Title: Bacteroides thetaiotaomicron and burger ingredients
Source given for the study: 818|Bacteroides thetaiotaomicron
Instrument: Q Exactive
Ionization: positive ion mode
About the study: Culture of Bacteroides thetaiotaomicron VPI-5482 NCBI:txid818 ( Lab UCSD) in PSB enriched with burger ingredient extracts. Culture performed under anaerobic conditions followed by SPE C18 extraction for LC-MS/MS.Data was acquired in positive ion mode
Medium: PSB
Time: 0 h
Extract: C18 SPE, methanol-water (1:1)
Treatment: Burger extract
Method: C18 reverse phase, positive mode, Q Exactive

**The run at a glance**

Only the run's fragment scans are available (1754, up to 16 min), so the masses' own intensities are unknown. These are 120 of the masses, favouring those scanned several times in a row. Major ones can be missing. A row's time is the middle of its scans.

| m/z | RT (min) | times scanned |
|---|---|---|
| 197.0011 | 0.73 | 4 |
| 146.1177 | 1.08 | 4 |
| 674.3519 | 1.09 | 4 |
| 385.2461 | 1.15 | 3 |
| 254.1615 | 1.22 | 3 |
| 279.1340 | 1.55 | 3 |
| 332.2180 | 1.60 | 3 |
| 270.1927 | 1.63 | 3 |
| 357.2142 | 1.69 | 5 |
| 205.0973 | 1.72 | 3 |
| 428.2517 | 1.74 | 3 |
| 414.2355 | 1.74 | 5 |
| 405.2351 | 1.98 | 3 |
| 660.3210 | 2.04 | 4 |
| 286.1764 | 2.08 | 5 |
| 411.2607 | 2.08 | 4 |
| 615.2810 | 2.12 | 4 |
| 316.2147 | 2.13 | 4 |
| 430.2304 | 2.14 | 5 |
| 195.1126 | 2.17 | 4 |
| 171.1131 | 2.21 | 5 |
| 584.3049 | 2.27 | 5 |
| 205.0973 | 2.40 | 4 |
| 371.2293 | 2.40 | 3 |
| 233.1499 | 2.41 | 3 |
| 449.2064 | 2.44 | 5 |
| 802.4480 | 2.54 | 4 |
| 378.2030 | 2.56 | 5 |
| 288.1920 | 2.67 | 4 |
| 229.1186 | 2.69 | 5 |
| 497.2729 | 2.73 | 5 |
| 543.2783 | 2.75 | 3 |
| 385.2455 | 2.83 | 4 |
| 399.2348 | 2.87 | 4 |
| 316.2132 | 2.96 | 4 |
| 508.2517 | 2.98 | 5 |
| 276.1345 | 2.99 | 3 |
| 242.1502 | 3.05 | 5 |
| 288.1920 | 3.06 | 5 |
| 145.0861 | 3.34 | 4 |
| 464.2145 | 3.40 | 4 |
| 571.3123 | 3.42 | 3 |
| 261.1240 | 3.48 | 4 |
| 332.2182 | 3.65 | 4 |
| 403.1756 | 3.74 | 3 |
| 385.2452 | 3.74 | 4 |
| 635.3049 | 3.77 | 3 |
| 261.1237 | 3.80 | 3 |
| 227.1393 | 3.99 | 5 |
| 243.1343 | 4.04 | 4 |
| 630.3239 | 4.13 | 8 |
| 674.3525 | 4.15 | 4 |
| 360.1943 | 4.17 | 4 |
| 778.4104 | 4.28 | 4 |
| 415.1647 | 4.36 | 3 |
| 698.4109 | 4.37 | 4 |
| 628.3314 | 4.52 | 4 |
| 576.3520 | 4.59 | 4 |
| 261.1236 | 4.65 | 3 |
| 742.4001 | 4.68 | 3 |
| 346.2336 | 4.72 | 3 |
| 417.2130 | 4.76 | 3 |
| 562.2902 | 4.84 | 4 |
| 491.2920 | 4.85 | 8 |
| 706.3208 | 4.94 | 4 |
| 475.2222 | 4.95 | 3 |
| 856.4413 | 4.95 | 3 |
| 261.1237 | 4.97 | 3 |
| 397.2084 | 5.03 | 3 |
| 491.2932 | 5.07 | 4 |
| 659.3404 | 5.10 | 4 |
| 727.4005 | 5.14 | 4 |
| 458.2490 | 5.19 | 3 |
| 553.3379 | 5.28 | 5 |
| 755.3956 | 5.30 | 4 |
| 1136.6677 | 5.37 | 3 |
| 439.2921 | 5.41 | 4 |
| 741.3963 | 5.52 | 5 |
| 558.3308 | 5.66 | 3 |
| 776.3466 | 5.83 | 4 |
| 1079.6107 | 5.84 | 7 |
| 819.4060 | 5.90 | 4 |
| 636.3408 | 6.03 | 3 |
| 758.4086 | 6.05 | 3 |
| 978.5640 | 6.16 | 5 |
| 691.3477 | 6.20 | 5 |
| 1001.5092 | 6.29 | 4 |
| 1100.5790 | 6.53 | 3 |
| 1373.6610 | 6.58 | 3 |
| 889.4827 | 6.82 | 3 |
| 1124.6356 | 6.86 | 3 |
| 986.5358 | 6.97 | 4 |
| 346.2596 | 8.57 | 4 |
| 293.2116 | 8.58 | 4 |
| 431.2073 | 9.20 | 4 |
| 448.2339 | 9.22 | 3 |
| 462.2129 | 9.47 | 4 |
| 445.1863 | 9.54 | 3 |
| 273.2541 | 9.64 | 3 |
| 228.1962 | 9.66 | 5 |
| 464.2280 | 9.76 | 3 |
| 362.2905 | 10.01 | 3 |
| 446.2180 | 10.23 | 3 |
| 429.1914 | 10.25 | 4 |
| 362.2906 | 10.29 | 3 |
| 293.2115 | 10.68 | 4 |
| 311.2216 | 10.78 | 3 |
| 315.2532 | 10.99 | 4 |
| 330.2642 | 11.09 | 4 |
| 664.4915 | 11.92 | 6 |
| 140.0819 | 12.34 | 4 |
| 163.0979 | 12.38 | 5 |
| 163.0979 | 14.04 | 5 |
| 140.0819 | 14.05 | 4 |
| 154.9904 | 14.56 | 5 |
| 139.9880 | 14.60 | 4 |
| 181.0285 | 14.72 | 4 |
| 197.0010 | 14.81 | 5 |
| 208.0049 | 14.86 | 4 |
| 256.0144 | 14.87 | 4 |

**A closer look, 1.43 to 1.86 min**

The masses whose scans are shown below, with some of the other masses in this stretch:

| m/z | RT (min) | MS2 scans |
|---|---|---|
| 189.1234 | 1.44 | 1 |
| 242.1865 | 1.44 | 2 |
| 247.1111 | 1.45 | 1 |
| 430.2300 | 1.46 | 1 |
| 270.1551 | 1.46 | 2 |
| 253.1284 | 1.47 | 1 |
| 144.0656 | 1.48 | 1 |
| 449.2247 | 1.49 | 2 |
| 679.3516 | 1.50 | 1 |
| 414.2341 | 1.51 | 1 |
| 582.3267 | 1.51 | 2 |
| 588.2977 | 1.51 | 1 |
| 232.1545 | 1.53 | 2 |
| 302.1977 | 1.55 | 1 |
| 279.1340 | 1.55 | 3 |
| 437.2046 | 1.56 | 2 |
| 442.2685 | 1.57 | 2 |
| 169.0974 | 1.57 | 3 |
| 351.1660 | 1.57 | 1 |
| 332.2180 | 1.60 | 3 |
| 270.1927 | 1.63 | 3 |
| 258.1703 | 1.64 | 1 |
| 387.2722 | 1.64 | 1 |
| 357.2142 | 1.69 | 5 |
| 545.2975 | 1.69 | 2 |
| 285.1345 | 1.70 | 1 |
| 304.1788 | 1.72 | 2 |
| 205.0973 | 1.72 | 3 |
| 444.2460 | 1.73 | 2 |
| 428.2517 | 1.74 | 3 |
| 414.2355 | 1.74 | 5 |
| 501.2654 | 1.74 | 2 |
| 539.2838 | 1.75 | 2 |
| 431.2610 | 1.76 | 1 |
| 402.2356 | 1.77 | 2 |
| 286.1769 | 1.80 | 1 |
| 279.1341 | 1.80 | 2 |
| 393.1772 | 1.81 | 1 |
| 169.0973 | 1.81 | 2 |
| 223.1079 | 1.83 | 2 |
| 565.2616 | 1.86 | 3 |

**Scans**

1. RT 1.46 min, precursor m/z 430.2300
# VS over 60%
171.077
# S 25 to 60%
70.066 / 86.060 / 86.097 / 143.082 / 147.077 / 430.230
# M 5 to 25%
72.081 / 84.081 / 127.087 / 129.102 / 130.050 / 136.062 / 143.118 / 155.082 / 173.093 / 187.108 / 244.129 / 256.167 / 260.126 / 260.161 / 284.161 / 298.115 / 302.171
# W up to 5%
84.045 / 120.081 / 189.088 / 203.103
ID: Ion C18H32N5O7+, likely [M+H]+ of C18H31N5O7; structure open. (p = 0.99).
Peak assignments:
70.066: C4H8N+
72.081: C4H10N+
84.045: C4H6NO+
84.081: C5H10N+
86.060: C4H8NO+
86.097: C5H12N+
120.081: C8H10N+
127.087: C6H11N2O+
129.102: C6H13N2O+
130.050: C5H8NO3+
136.062: C5H6N5+
143.082: C6H11N2O2+
143.118: C7H15N2O+
147.077: C5H11N2O3+
155.082: C7H11N2O2+
171.077: C7H11N2O3+
173.093: C7H13N2O3+
187.108: C8H15N2O3+
189.088: C7H13N2O4+
203.103: C8H15N2O4+
244.129: C10H18N3O4+
256.167: C12H22N3O3+
260.161: C11H22N3O4+
284.161: C13H22N3O4+
298.115: C11H16N5O5+
302.171: C13H24N3O5+
430.230: precursor

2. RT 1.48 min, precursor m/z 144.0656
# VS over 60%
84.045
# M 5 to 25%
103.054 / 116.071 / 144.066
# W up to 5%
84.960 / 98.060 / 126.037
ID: Ion formula C6H10NO3+; adduct and structure open. (p = 1.00). Class: Carboxylic acids and derivatives.
Peak assignments:
84.045: C4H6NO+
116.071: C5H10NO2+
144.066: precursor

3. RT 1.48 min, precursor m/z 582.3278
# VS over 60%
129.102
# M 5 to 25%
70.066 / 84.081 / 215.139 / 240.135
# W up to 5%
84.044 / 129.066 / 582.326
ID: Ion formula C26H44N7O8+; adduct and structure open. (p = 0.93).
Peak assignments:
70.066: C4H8N+
84.081: C5H10N+
129.066: C5H9N2O2+
129.102: C6H13N2O+
215.139: C10H19N2O3+
240.135: C11H18N3O3+
582.326: precursor

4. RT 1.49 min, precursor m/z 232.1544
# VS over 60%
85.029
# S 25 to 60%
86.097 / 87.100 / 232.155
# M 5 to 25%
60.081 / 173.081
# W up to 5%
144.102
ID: Fragments are those of a acylcarnitine. Mass fits CAR 4:0, C11H21NO4, as [M+H]+.
Peak assignments:
60.081: C3H10N+
85.029: C4H5O2+
86.097: C5H12N+
173.081: C8H13O4+
232.155: precursor

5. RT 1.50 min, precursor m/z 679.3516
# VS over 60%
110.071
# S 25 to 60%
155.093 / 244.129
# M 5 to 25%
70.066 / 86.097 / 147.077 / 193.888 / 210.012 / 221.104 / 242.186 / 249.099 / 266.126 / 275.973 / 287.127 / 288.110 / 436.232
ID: Ion C29H47N10O9+, likely [M+H]+ of C29H46N10O9; structure open. (p = 0.97). Class: Polypeptides.
Peak assignments:
70.066: C4H8N+
86.097: C5H12N+
110.071: C5H8N3+
147.077: C5H11N2O3+
155.093: C6H11N4O+
221.104: C10H13N4O2+
242.186: C12H24N3O2+
244.129: C10H18N3O4+
249.099: C11H13N4O3+
266.126: C11H16N5O3+
288.110: C13H14N5O3+

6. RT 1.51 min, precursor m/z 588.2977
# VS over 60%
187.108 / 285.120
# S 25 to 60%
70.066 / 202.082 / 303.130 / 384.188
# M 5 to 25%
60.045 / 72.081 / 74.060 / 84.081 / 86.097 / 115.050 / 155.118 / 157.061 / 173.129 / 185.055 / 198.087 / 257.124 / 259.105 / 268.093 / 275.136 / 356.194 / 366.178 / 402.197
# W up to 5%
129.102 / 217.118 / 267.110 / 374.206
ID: Ion C24H42N7O10+, likely [M+H]+ of C24H41N7O10; structure open. (p = 0.98). Class: Carboxylic acids and derivatives.
Peak assignments:
60.045: C2H6NO+
70.066: C4H8N+
72.081: C4H10N+
74.060: C3H8NO+
84.081: C5H10N+
86.097: C5H12N+
115.050: C4H7N2O2+
155.118: C8H15N2O+
157.061: C6H9N2O3+
173.129: C8H17N2O2+
185.055: C7H9N2O4+
187.108: C8H15N2O3+
198.087: C8H12N3O3+
202.082: C7H12N3O4+
268.093: C11H14N3O5+
275.136: C10H19N4O5+
285.120: C11H17N4O5+
303.130: C11H19N4O6+
356.194: C15H26N5O5+
402.197: C16H28N5O7+

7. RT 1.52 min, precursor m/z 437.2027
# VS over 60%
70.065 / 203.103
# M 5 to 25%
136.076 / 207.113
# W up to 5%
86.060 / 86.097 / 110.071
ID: Ion C20H29N4O7+, likely [M+H]+ of C20H28N4O7; structure open. (p = 1.00). Class: Polypeptides.
Peak assignments:
70.065: C4H8N+
86.097: C5H12N+
110.071: C5H8N3+
136.076: C8H10NO+
203.103: C8H15N2O4+
207.113: C11H15N2O2+
Chance of each structure for C20H28N4O7 [M+H]+:
CC(NC(=O)C(N)Cc1ccc(O)cc1)C(=O)N1CCCC1C(=O)NC(CO)C(=O)O (in silico) 10%
CC(N)C(=O)NC(Cc1ccc(O)cc1)C(=O)N1CCCC1C(=O)NC(CO)C(=O)O (in silico) 6%
none of these 84%

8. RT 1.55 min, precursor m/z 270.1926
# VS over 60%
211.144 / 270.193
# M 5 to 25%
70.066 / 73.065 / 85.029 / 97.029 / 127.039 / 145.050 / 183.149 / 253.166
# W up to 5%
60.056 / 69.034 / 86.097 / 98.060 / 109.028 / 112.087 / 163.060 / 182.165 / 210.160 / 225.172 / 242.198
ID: Formula only (level 4): C12H23N5O2, [M+H]+.
Peak assignments:
70.066: C4H8N+
73.065: C4H9O+
85.029: C4H5O2+
86.097: C5H12N+
97.029: C5H5O2+
98.060: C5H8NO+
183.149: C10H19N2O+
210.160: C11H20N3O+
211.144: C11H19N2O2+
253.166: C12H21N4O2+
270.193: precursor

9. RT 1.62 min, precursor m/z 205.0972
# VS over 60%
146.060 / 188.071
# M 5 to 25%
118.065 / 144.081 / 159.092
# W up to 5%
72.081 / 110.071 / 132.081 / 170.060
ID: [M+H]+ of Tryptophan (C11H12N2O2); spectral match. NC(Cc1c[nH]c2ccccc12)C(=O)O The isomer O=C(O)CNCc1c[nH]c2ccccc12 fits about as well.
Peak assignments:
118.065: C8H8N+
132.081: C9H10N+
144.081: C10H10N+
146.060: C9H8NO+
159.092: C10H11N2+
170.060: C11H8NO+
188.071: C11H10NO2+

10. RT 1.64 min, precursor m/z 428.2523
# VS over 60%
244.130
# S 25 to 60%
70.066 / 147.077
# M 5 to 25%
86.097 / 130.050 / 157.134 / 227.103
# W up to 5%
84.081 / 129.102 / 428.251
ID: Ion C19H34N5O6+, likely [M+H]+ of C19H33N5O6; structure open. (p = 1.00).
Peak assignments:
70.066: C4H8N+
86.097: C5H12N+
129.102: C6H13N2O+
130.050: C5H8NO3+
147.077: C5H11N2O3+
157.134: C8H17N2O+
227.103: C10H15N2O4+
244.130: C10H18N3O4+
428.251: precursor
Chance of each structure for C19H33N5O6 [M+H]+:
CCC(C)C(NC(=O)C(C)N)C(=O)N1CCCC1C(=O)NC(CCC(N)=O)C(=O)O (in silico) 10%
CC(C)CC(NC(=O)C(C)N)C(=O)N1CCCC1C(=O)NC(CCC(N)=O)C(=O)O (in silico) 7%
none of these 83%

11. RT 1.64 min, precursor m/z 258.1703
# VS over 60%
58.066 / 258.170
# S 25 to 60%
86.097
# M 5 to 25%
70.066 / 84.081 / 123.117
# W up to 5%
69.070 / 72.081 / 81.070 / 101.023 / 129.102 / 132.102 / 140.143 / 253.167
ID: Ion C13H24NO4+, likely [M+H]+ of C13H23NO4; structure open. (p = 0.98).
Peak assignments:
58.066: C3H8N+
70.066: C4H8N+
72.081: C4H10N+
81.070: C6H9+
84.081: C5H10N+
86.097: C5H12N+
123.117: C9H15+
140.143: C9H18N+
258.170: precursor
Chance of each structure for C13H23NO4 [M+H]+:
4-oxo-4-(2,2,6,6-tetramethylpiperidin-4-yl)oxybutanoic acid, CC1(C)CC(OC(=O)CCC(=O)O)CC(C)(C)N1 49%
4-oxo-4-(1,5,6,6-tetramethylpiperidin-2-yl)oxybutanoic acid, CC1CCC(OC(=O)CCC(=O)O)N(C)C1(C)C 4%
COC(=O)CC(=O)OC1CC(C)(C)NC(C)(C)C1 4%
4-oxo-4-(2,2,3,3-tetramethylpiperidin-1-yl)oxybutanoic acid, CC1(C)CCCN(OC(=O)CCC(=O)O)C1(C)C 4%
none of these 39%

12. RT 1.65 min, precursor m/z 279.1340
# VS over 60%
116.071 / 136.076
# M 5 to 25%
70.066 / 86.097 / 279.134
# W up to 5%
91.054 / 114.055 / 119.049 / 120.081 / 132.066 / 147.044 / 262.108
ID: Level 2: tyrosyl-proline | C14H18N2O4 | [M+H]+ | NC(Cc1ccc(O)cc1)C(=O)N1CCCC1C(=O)O.
Peak assignments:
70.066: C4H8N+ pyrrolinium (proline/pyrrolidine immonium)
86.097: C5H12N+
91.054: C7H7+ benzyl/tropylium
114.055: C5H8NO2+
116.071: C5H10NO2+
119.049: C8H7O+
120.081: C8H10N+ phenylalanine immonium
136.076: C8H10NO+ tyrosine immonium
147.044: C9H7O2+
262.108: C14H16NO4+
279.134: precursor

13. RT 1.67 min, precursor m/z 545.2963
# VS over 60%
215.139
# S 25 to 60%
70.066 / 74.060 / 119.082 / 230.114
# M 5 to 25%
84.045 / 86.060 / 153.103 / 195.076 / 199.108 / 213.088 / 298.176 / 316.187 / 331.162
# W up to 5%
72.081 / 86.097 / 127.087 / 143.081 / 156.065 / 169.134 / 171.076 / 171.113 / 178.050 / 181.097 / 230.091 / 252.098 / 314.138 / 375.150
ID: Ion C23H41N6O9+, likely [M+H]+ of C23H40N6O9; structure open. (p = 0.97).
Peak assignments:
70.066: C4H8N+
72.081: C4H10N+
74.060: C3H8NO+
84.045: C4H6NO+
86.060: C4H8NO+
86.097: C5H12N+
119.082: C4H11N2O2+
153.103: C8H13N2O+
171.113: C8H15N2O2+
195.076: C9H11N2O3+
199.108: C9H15N2O3+
215.139: C10H19N2O3+
230.114: C9H16N3O4+
298.176: C14H24N3O4+
316.187: C14H26N3O5+
331.162: C13H23N4O6+

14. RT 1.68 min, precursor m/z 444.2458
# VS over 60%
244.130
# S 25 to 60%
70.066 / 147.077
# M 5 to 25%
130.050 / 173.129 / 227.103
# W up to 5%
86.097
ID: Ion C19H34N5O7+, likely [M+H]+ of C19H33N5O7; structure open. (p = 0.97).
Peak assignments:
70.066: C4H8N+
86.097: C5H12N+
130.050: C5H8NO3+
147.077: C5H11N2O3+
173.129: C8H17N2O2+
227.103: C10H15N2O4+
244.130: C10H18N3O4+

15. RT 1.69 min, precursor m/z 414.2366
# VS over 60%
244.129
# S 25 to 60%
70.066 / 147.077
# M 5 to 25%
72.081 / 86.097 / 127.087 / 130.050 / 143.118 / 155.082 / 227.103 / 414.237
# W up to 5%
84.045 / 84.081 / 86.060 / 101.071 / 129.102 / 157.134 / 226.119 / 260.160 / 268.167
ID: Ion C18H32N5O6+, likely [M+H]+ of C18H31N5O6; structure open. (p = 0.99).
Peak assignments:
70.066: C4H8N+
72.081: C4H10N+
86.097: C5H12N+
127.087: C6H11N2O+
130.050: C5H8NO3+
143.118: C7H15N2O+
147.077: C5H11N2O3+
155.082: C7H11N2O2+
227.103: C10H15N2O4+
244.129: C10H18N3O4+
414.237: precursor
Chance of each structure for C18H31N5O6 [M+H]+:
CC(C)CC(NC(=O)CN)C(=O)N1CCCC1C(=O)NC(CCC(N)=O)C(=O)O (in silico) 6%
CCC(C)C(NC(=O)CN)C(=O)N1CCCC1C(=O)NC(CCC(N)=O)C(=O)O (in silico) 5%
none of these 89%

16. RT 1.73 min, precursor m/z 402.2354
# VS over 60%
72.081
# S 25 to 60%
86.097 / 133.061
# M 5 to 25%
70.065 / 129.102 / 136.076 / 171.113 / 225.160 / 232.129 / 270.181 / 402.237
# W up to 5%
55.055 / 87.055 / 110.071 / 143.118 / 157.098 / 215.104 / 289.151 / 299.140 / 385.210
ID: Ion C17H32N5O6+, likely [M+H]+ of C17H31N5O6; structure open. (p = 1.00). Class: Polypeptides.
Peak assignments:
70.065: C4H8N+
72.081: C4H10N+
86.097: C5H12N+
87.055: C3H7N2O+
129.102: C6H13N2O+
133.061: C4H9N2O3+
136.076: C8H10NO+
143.118: C7H15N2O+
157.098: C7H13N2O2+
171.113: C8H15N2O2+
215.104: C9H15N2O4+
225.160: C12H21N2O2+
232.129: C9H18N3O4+
270.181: C13H24N3O3+
289.151: C11H21N4O5+
402.237: precursor
Chance of each structure for C17H31N5O6 [M+H]+:
CCC(C)C(N)C(=O)NCC(=O)NC(C(=O)NC(CC(N)=O)C(=O)O)C(C)C (in silico) 10%
CC(C)CC(N)C(=O)NCC(=O)NC(C(=O)NC(CC(N)=O)C(=O)O)C(C)C (in silico) 6%
none of these 84%

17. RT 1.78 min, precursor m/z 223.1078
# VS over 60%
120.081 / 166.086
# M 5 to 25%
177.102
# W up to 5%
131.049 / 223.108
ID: Neutral formula C11H14N2O3 ([M+H]+); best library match Glycyl-L-phenylalanine, SMILES NCC(=O)NC(Cc1ccccc1)C(=O)O.
Peak assignments:
120.081: C8H10N+ phenylalanine immonium
131.049: C9H7O+
166.086: C9H12NO2+
177.102: C10H13N2O+
223.108: precursor

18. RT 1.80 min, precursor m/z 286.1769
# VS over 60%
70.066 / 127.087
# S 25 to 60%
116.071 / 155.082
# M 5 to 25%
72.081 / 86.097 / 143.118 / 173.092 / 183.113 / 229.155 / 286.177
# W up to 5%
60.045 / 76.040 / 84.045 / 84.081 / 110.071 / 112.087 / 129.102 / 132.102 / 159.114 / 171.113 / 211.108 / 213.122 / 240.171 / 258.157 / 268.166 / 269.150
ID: Ion C13H24N3O4+, likely [M+H]+ of C13H23N3O4; structure open. (p = 0.97).
Peak assignments:
70.066: C4H8N+
72.081: C4H10N+
84.081: C5H10N+
86.097: C5H12N+
116.071: C5H10NO2+
127.087: C6H11N2O+
129.102: C6H13N2O+
143.118: C7H15N2O+
155.082: C7H11N2O2+
171.113: C8H15N2O2+
173.092: C7H13N2O3+
183.113: C9H15N2O2+
229.155: C11H21N2O3+
269.150: C13H21N2O4+
286.177: precursor
Chance of each structure for C13H23N3O4 [M+H]+:
Gly-Pro-Ile, CCC(C)C(NC(=O)C1CCCN1C(=O)CN)C(=O)O 15%
Gly-Pro-Leu, CC(C)CC(NC(=O)C1CCCN1C(=O)CN)C(=O)O 10%
none of these 75%

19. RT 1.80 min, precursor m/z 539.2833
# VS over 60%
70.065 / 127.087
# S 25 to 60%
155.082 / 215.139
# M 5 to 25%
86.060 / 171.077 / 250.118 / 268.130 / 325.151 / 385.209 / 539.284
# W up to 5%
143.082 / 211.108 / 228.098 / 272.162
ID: Ion C24H39N6O8+, likely [M+H]+ of C24H38N6O8; structure open. (p = 0.99).
Peak assignments:
70.065: C4H8N+
86.060: C4H8NO+
127.087: C6H11N2O+
155.082: C7H11N2O2+
171.077: C7H11N2O3+
215.139: C10H19N2O3+
250.118: C12H16N3O3+
268.130: C12H18N3O4+
325.151: C14H21N4O5+
385.209: C17H29N4O6+
539.284: precursor
Chance of each structure for C24H38N6O8 [M+H]+:
CC(C)C(NC(=O)C1CCCN1C(=O)CNC(=O)C1CC(O)CN1C(=O)C1CCCN1C(=O)CN)C(=O)O (in silico) 15%
none of these 85%

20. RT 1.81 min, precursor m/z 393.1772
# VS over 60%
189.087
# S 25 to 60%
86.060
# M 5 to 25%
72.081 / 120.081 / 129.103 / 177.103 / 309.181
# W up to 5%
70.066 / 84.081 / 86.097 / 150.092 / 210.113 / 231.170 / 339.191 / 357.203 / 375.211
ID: Ion C18H25N4O6+, likely [M+H]+ of C18H24N4O6; structure open. (p = 0.98).
Peak assignments:
70.066: C4H8N+
72.081: C4H10N+
84.081: C5H10N+
86.060: C4H8NO+
120.081: C8H10N+
129.103: C6H13N2O+
177.103: C10H13N2O+
189.087: C7H13N2O4+
309.181: C16H25N2O4+
Chance of each structure for C18H24N4O6 [M+H]+:
NCC(=O)NC(Cc1ccccc1)C(=O)N1CC(O)CC1C(=O)NCC(=O)O (in silico) 22%
none of these 78%

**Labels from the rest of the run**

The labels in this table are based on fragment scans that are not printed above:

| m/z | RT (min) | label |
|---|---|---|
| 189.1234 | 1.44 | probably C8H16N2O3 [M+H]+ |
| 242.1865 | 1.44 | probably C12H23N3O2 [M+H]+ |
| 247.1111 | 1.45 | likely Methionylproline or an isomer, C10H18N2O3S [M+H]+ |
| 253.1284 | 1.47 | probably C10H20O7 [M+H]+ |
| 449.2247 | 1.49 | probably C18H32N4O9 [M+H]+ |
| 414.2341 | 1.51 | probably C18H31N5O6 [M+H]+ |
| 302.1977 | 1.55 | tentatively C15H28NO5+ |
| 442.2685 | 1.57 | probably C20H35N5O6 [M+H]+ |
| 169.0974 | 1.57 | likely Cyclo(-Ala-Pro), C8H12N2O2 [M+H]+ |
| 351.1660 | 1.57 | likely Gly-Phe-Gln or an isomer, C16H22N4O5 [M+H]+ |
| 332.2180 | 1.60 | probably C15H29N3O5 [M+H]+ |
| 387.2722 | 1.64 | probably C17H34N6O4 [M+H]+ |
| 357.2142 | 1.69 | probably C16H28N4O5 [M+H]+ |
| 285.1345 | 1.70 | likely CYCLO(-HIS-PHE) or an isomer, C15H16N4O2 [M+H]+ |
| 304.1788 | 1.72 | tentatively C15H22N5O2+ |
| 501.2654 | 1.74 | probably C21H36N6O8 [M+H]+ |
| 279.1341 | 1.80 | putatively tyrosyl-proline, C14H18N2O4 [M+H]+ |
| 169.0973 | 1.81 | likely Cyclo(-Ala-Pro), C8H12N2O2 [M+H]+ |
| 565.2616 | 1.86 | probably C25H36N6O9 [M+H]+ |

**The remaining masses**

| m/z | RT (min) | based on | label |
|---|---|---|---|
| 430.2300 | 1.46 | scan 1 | probably C18H31N5O7 [M+H]+ |
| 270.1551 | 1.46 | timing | probably [M+NH4]+ of the molecule that gives 253.1284 (C10H20O7) |
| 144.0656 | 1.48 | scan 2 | C6H10NO3+ |
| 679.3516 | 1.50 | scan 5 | probably C29H46N10O9 [M+H]+ |
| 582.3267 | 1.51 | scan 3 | C26H44N7O8+ |
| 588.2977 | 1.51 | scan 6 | probably C24H41N7O10 [M+H]+ |
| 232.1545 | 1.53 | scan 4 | CAR 4:0, C11H21NO4 [M+H]+ |
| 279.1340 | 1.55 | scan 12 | putatively tyrosyl-proline, C14H18N2O4 [M+H]+ |
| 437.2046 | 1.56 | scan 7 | probably C20H28N4O7 [M+H]+ |
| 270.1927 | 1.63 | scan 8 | probably C12H23N5O2 [M+H]+ |
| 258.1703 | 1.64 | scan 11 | probably C13H23NO4 [M+H]+ |
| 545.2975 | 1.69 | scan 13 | probably C23H40N6O9 [M+H]+ |
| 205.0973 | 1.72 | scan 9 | putatively Tryptophan or an isomer, C11H12N2O2 [M+H]+ |
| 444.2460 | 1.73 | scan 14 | probably C19H33N5O7 [M+H]+ |
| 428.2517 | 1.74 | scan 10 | probably C19H33N5O6 [M+H]+ |
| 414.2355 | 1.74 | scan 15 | probably C18H31N5O6 [M+H]+ |
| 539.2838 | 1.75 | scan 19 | probably C24H38N6O8 [M+H]+ |
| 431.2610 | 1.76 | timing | probably [M+NH4]+ of the molecule that gives 414.2355 (C18H31N5O6) |
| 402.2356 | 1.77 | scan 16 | probably C17H31N5O6 [M+H]+ |
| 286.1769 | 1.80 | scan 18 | probably C13H23N3O4 [M+H]+ |
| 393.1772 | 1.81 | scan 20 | probably C18H24N4O6 [M+H]+ |
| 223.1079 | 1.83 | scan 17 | putatively Glycyl-L-phenylalanine, C11H14N2O3 [M+H]+ |

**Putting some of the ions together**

- At 1.47 min, 2 masses probably come from one molecule, C10H20O7: 253.1284 [M+H]+ and 270.1551 [M+NH4]+.
- At 1.74 min, 2 masses probably come from one molecule, C18H31N5O6: 414.2355 [M+H]+ and 431.2610 [M+NH4]+.